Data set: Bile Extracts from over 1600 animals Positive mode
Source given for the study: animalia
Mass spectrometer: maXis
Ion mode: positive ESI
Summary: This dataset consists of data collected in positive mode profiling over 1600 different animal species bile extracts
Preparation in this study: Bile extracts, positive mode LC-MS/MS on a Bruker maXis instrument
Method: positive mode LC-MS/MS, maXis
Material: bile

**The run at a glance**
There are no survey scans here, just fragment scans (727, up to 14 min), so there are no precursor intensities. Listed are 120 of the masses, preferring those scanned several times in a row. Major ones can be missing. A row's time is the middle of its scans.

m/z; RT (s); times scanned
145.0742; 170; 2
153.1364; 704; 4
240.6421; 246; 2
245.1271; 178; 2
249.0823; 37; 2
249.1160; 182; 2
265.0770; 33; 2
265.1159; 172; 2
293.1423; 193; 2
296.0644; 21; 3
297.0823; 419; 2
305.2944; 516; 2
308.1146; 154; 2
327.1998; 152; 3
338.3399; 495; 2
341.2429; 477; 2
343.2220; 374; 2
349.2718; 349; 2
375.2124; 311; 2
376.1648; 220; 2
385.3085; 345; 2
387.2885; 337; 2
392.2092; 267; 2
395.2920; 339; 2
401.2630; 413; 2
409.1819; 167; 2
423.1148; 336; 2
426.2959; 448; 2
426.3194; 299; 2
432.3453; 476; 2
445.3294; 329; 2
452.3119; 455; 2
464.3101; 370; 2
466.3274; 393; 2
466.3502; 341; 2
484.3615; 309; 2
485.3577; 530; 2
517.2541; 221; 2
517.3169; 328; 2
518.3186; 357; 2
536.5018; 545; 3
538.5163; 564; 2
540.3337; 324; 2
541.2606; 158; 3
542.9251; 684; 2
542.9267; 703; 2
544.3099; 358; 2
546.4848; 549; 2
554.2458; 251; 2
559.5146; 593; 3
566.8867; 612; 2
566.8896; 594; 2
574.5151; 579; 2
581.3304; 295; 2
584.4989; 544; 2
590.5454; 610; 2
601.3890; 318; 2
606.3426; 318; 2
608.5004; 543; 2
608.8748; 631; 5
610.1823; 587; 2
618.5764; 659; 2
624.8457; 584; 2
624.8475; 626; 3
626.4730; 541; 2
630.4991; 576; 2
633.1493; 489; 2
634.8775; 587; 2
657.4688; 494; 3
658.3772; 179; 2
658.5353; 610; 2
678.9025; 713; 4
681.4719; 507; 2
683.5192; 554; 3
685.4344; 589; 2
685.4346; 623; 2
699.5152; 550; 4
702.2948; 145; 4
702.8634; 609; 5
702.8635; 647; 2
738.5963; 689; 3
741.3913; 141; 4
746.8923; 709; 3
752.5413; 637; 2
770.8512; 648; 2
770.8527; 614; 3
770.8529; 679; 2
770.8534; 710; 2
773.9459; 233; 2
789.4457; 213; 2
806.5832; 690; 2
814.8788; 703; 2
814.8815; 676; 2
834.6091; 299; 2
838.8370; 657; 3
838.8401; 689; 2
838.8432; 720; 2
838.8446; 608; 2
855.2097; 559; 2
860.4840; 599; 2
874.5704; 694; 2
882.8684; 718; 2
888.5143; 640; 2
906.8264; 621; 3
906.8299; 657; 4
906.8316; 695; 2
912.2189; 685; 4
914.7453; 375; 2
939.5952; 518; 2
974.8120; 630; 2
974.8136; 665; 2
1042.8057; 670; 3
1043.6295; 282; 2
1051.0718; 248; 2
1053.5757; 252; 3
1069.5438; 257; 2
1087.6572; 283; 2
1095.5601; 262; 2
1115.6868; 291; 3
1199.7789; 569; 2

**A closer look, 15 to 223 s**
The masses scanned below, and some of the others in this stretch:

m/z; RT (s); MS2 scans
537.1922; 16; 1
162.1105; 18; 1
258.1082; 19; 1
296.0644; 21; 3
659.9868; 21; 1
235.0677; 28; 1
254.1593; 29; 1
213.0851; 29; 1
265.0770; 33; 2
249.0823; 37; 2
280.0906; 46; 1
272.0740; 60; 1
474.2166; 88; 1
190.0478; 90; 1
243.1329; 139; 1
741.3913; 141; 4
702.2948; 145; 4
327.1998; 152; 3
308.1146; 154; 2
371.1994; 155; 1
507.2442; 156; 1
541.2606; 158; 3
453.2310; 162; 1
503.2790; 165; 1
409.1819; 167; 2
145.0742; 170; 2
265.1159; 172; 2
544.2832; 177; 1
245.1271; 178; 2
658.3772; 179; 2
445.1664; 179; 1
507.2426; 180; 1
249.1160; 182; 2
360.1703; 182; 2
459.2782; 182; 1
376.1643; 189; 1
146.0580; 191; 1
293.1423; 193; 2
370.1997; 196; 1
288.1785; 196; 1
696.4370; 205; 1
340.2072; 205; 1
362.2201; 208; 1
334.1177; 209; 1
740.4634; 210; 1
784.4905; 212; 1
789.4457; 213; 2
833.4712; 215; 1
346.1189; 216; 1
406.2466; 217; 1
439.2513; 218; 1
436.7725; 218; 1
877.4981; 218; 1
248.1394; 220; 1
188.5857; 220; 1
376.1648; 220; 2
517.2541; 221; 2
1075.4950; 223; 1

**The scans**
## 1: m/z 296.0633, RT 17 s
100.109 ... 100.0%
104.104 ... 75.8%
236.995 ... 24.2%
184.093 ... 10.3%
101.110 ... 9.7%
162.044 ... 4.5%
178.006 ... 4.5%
Ion formula probably C8H20KNO6P+. This scan alone may not settle the call. Some main peaks are unassigned, so the spectrum may be mixed.

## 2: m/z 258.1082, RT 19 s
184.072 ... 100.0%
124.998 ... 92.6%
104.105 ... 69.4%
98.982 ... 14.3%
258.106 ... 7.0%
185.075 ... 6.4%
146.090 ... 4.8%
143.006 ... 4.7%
Neutral losses: C3H6O2 (methyl acetate or propionic acid) to 184.072. Marker ions: 184.072 phosphocholine head group, 104.105 choline. Formula C8H20NO6P, ion [M+H]+. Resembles Glycero-3-phosphocholine (C[N+](C)(C)CCOP(=O)([O-])OCC(O)CO) but not peak for peak; possibly an isomer.

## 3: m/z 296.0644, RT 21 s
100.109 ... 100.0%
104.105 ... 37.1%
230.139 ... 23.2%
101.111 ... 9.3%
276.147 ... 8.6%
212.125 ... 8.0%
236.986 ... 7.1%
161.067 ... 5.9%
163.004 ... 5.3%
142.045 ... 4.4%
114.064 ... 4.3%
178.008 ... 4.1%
Comes out with scan 2, and together they fit one molecule, C8H20NO6P, as [M+H]+ there and [M+K]+ here. The ion is then C8H20KNO6P+.

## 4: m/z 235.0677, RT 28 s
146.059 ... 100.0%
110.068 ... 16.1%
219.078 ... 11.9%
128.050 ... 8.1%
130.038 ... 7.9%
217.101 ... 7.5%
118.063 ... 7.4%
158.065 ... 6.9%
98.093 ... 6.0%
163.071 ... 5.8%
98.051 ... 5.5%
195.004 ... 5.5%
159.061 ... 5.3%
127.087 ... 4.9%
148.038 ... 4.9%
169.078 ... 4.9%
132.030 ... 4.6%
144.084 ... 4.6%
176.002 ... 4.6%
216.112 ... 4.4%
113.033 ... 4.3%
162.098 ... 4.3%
Ion formula probably C9H12N2NaO4+. Another ion of the same compound would help confirm this.

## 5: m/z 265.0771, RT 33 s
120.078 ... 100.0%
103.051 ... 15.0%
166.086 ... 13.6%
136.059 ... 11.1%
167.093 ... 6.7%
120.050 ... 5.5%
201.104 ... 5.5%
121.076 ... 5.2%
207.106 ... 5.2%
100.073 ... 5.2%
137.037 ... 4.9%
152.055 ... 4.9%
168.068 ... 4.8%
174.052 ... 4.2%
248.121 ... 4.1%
Ion formula probably C10H14N2NaO5+. Another ion of the same compound would help confirm this.

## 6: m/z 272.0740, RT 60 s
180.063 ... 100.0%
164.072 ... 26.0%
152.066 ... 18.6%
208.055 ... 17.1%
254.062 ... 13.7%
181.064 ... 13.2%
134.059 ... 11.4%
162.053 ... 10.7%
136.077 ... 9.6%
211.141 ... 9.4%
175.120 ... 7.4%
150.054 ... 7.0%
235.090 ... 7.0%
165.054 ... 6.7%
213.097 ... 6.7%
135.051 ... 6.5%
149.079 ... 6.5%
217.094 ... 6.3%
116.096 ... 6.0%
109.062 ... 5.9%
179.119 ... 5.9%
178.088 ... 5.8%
Assigned product ions: 254.062 C11H12NO6+, 180.063 C9H10NO3+, 134.059 C8H8NO+. Ion formula probably C11H14NO7+.

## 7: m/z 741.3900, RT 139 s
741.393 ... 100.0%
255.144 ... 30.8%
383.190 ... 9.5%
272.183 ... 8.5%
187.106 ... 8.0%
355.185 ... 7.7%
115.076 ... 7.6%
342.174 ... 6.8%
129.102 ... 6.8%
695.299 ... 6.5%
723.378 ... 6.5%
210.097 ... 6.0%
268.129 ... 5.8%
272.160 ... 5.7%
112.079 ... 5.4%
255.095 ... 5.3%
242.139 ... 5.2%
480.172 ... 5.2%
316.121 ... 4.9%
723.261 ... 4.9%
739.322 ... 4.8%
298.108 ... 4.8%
Mass differences fit H2O to 723.378. By mass alone: 115.076 C6H11O2+.

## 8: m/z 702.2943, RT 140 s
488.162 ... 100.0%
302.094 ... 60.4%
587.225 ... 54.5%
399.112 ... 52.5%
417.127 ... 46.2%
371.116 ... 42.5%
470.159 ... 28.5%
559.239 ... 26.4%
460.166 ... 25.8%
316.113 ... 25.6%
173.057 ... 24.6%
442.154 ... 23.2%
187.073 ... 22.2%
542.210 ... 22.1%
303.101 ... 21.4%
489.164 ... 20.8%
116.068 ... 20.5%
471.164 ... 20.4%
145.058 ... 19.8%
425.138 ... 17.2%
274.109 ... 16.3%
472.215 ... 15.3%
Ion formula probably C34H40N9O8+. Another ion of the same compound would help confirm this.

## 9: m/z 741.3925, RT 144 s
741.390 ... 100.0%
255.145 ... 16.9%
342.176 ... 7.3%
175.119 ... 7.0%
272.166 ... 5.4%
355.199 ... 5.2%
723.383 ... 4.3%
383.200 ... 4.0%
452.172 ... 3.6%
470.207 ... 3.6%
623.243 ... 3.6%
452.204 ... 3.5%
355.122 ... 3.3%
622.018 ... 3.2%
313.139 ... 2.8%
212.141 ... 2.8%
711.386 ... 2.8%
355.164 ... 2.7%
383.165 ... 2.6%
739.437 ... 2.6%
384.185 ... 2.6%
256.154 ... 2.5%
Candidate ion formulas, none certain: C40H57N2O11+, score 0.11. Mass differences fit H2O to 723.383.

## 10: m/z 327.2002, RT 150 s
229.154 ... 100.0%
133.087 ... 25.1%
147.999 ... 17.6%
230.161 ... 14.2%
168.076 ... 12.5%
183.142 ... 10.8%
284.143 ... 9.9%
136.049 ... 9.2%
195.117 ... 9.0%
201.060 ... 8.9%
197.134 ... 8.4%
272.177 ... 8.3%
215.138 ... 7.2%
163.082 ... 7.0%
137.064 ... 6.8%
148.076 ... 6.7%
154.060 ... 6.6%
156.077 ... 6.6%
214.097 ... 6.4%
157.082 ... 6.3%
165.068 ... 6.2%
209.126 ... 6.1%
Ion formula probably C14H31O8+. This scan alone may not settle the call. Some main peaks are unassigned, so the spectrum may be mixed.

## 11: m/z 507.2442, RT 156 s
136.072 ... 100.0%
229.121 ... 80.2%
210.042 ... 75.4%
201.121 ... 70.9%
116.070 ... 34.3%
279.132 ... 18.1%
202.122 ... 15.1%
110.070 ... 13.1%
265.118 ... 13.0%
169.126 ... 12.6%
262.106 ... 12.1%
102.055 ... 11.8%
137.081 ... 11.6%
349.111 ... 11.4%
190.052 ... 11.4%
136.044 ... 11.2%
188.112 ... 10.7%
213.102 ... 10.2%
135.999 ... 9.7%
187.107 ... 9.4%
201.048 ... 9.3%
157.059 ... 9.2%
By mass alone: 116.070 C5H10NO2+, 102.055 C4H8NO2+.

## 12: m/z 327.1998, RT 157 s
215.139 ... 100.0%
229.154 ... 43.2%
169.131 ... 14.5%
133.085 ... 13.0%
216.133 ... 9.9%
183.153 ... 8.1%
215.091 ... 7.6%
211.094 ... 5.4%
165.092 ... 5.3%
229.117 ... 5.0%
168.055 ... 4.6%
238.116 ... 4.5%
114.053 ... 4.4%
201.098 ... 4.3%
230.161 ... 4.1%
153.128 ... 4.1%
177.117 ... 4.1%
Composition C14H31O8+; not identified further. This scan alone may not settle the call. Some main peaks are unassigned, so the spectrum may be mixed.

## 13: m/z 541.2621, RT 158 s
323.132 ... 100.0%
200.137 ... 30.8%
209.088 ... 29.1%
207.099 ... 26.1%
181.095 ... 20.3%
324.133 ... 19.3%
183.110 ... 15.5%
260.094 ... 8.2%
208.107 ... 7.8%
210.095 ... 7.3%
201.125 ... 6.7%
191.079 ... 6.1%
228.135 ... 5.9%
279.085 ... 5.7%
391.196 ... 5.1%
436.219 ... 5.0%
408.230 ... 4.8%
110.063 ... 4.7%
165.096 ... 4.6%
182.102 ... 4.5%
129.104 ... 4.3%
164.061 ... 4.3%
Candidate ion formulas, none certain: C28H37N4O7+, score 0.13.

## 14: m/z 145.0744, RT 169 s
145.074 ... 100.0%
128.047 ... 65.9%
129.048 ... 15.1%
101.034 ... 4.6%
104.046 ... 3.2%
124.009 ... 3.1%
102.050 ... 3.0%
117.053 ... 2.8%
Candidate ion formulas, none certain: C9H9N2+, score 0.96. The first would be C9H8N2 as [M+H]+. Mass differences fit NH3 to 128.047.

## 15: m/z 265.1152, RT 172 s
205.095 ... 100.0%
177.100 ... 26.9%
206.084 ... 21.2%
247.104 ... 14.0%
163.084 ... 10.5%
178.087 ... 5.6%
Candidate ion formulas, none certain: C13H17N2O4+, score 0.52. The first would be C13H16N2O4 as [M+H]+. Under C13H17N2O4+: assigned product ions: 247.104 C13H15N2O3+, 205.095 C11H13N2O2+, 177.100 C10H13N2O+. Mass differences fit H2O to 247.104, C2H4O2 to 205.095.

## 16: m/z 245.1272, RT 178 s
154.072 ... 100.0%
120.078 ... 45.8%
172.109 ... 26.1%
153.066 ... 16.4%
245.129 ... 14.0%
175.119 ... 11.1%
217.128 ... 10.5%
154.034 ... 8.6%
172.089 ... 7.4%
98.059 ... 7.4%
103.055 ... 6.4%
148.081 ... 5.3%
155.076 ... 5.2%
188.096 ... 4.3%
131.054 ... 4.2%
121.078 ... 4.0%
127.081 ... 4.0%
Composition C14H17N2O2+; not identified further. This scan alone may not settle the call.
Possible structures for C14H16N2O2 [M+H]+ (probability): cyclo(L-Phe-D-Pro), O=C1NC(Cc2ccccc2)C(=O)N2CCCC12 0.23 | not listed 0.77

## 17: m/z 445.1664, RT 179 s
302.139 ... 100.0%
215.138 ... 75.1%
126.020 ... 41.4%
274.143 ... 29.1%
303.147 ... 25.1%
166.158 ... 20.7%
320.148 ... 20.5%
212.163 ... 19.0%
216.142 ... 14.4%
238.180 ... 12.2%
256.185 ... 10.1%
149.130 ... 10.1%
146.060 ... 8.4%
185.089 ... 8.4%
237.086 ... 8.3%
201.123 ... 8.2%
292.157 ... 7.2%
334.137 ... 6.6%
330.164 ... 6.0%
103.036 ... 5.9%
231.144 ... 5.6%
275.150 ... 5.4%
Likely formula C16H32N2O8S2 ([M+H]+, ion C16H33N2O8S2+). This scan alone may not settle the call.
Possible structures for C16H32N2O8S2 [M+H]+ (probability): O=C(CCCCCCCCCCC(=O)NCCS(=O)(=O)O)NCCS(=O)(=O)O (in silico) 0.16 | not listed 0.84

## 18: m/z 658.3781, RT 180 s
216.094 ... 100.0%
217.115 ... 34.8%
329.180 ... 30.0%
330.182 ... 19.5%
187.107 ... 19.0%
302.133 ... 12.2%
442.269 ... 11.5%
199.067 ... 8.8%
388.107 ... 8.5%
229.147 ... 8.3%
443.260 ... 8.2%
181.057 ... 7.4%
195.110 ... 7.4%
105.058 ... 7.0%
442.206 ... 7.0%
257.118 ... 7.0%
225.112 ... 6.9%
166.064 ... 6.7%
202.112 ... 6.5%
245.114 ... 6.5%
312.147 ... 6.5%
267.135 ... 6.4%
Likely formula C29H51N7O10 ([M+H]+, ion C29H52N7O10+). This scan alone may not settle the call.

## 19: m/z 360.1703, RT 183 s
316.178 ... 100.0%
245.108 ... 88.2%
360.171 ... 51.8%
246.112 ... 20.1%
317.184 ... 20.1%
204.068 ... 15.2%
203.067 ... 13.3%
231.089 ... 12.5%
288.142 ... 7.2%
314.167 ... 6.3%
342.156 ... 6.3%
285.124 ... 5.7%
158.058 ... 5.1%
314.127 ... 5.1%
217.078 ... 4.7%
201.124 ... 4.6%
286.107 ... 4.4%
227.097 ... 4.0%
[M+H]+ of C19H22FN3O3; best candidate, uncertain: Enrofloxacin, CCN1CCN(c2cc3c(cc2F)c(=O)c(C(=O)O)cn3C2CC2)CC1.
Possible structures for C19H22FN3O3 [M+H]+ (probability): Enrofloxacin, CCN1CCN(c2cc3c(cc2F)c(=O)c(C(=O)O)cn3C2CC2)CC1 0.58 | Grepafloxacin, Cc1c(F)c(N2CCNC(C)C2)cc2c1c(=O)c(C(=O)O)cn2C1CC1 0.22 | CCN1CCN(c2cc3c(c(C(=O)O)c2F)c(=O)ccn3C2CC2)CC1 0.04 | not listed 0.16

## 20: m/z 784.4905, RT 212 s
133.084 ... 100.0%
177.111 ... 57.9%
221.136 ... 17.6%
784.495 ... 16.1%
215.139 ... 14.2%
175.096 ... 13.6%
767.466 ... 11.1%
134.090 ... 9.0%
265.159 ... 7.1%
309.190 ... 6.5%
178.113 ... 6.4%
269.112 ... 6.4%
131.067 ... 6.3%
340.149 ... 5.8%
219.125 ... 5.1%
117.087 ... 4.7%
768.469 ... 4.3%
[M+NH4]+ of C34H70O18; probably HO-PEG17-OH, OCCOCCOCCOCCOCCOCCOCCOCCOCCOCCOCCOCCOCCOCCOCCOCCOCCO or a near isomer. Likely class: Organooxygen compounds.
Possible structures for C34H70O18 [M+NH4]+ (probability): HO-PEG17-OH, OCCOCCOCCOCCOCCOCCOCCOCCOCCOCCOCCOCCOCCOCCOCCOCCOCCO 0.34 | not listed 0.66

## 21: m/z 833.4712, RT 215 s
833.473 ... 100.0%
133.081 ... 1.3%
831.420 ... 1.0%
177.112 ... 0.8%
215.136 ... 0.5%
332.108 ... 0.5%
Ion formula probably C36H74NaO19+. Another ion of the same compound would help confirm this.

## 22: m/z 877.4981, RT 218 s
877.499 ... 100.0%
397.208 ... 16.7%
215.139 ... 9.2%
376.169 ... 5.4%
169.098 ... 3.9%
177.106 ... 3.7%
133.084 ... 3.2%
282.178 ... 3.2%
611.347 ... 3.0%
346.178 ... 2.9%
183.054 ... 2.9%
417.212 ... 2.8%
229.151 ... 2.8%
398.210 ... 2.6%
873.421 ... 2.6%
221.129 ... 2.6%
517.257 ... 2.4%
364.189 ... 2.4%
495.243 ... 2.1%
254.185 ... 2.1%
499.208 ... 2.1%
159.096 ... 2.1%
Likely formula C38H78O20 ([M+Na]+, ion C38H78NaO20+). Another ion of the same compound would help confirm this.

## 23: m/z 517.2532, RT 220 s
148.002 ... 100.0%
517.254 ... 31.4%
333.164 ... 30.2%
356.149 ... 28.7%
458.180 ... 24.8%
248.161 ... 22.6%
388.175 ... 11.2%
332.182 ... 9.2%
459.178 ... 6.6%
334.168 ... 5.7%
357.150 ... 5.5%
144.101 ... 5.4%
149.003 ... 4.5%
Likely formula C22H42N2O8S ([M+Na]+, ion C22H42N2NaO8S+). Another ion of the same compound would help confirm this.

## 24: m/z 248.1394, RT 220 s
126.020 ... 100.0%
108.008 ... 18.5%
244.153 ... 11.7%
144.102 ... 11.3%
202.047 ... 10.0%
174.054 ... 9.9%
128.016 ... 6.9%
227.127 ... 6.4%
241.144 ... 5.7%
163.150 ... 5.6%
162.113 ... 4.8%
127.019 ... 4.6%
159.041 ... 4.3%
Candidate ion formulas, none certain: C13H18N3O2+, score 0.32.

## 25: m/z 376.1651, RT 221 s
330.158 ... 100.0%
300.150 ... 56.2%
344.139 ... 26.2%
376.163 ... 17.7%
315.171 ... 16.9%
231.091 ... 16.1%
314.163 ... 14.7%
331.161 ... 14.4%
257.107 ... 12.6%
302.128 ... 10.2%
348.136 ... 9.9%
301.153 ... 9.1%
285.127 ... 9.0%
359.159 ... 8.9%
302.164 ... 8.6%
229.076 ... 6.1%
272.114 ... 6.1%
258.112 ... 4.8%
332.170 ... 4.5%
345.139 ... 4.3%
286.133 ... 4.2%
Peaks explained: 344.139 C18H19FN3O3+, 330.158 C18H21FN3O2+, 314.163 C18H21FN3O+, 302.164 C17H21FN3O+, 300.150 C17H19FN3O+, 285.127 C18H18FO2+. Likely formula C19H22FN3O4 ([M+H]+, ion C19H23FN3O4+). Likely class: Quinolines and derivatives.
Possible structures for C19H22FN3O4 [M+H]+ (probability): CC[N+]1([O-])CCN(c2cc3c(cc2F)c(=O)c(C(=O)O)cn3C2CC2)CC1 0.38 | CC1CCc2c(N3CC[N+](C)([O-])CC3)c(F)cc3c(=O)c(C(=O)O)cn1c23 (in silico) 0.04 | not listed 0.58

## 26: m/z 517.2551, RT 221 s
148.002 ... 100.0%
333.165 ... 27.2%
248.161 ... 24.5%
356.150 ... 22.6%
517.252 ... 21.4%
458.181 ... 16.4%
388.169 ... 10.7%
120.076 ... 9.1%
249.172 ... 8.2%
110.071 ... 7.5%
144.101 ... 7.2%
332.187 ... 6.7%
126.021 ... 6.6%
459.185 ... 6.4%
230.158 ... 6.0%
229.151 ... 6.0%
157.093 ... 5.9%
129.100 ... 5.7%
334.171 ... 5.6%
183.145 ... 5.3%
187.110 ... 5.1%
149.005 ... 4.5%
Ion formula probably C22H42N2NaO8S+. Another ion of the same compound would help confirm this.

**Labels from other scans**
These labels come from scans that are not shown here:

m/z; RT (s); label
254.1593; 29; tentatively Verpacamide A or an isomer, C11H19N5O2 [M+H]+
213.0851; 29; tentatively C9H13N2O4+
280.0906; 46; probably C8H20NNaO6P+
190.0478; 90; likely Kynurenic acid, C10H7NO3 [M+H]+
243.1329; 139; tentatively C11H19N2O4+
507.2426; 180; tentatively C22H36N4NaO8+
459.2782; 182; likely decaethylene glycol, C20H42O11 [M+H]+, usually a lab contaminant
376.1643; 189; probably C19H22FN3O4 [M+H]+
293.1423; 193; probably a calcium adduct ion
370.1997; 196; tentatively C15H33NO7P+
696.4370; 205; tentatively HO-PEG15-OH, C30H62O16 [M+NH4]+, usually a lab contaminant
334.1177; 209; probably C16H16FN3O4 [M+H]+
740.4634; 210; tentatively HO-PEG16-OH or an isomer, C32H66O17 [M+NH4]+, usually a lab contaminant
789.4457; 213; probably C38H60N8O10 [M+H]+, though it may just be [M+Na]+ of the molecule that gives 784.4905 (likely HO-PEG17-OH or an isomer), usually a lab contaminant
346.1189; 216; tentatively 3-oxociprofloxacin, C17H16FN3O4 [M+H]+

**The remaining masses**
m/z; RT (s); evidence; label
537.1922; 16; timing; probably [2M+Na]+ of the molecule that gives 258.1082 (tentatively Glycero-3-phosphocholine or an isomer)
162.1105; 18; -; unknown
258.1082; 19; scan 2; tentatively Glycero-3-phosphocholine or an isomer, C8H20NO6P [M+H]+
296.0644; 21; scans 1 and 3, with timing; probably [M+K]+ of the molecule that gives 258.1082 (tentatively Glycero-3-phosphocholine or an isomer)
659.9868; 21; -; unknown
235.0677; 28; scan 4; tentatively C9H12N2NaO4+
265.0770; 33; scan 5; tentatively C10H14N2NaO5+
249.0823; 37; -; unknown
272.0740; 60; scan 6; tentatively C11H14NO7+
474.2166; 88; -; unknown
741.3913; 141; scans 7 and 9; unknown
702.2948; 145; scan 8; tentatively C34H40N9O8+
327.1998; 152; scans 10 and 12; tentatively C14H31O8+ (the spectrum may be mixed)
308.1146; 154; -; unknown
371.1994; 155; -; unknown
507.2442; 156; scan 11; unknown
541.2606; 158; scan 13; unknown
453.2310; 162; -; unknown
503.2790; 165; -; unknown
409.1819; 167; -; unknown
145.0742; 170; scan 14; unknown
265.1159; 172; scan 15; unknown
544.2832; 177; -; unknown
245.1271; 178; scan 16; probably C14H17N2O2+
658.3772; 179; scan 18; probably C29H51N7O10 [M+H]+
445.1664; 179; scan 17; probably C16H32N2O8S2 [M+H]+
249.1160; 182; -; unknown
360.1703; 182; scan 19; tentatively Enrofloxacin, C19H22FN3O3 [M+H]+
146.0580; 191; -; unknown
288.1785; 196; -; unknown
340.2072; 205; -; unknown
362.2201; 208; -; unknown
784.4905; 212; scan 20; likely HO-PEG17-OH or an isomer, C34H70O18 [M+NH4]+, usually a lab contaminant
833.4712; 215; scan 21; tentatively C36H74NaO19+
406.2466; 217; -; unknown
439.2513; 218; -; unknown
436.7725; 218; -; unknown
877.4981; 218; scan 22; probably C38H78O20 [M+Na]+
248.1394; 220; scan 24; unknown
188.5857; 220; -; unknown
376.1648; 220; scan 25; probably C19H22FN3O4 [M+H]+
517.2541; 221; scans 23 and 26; probably C22H42N2O8S [M+Na]+
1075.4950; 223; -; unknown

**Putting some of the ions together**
- At 19 s, 3 masses probably come from one molecule, tentatively Glycero-3-phosphocholine or an isomer (C8H20NO6P): 258.1082 [M+H]+, 296.0644 [M+K]+ and 537.1922 [2M+Na]+.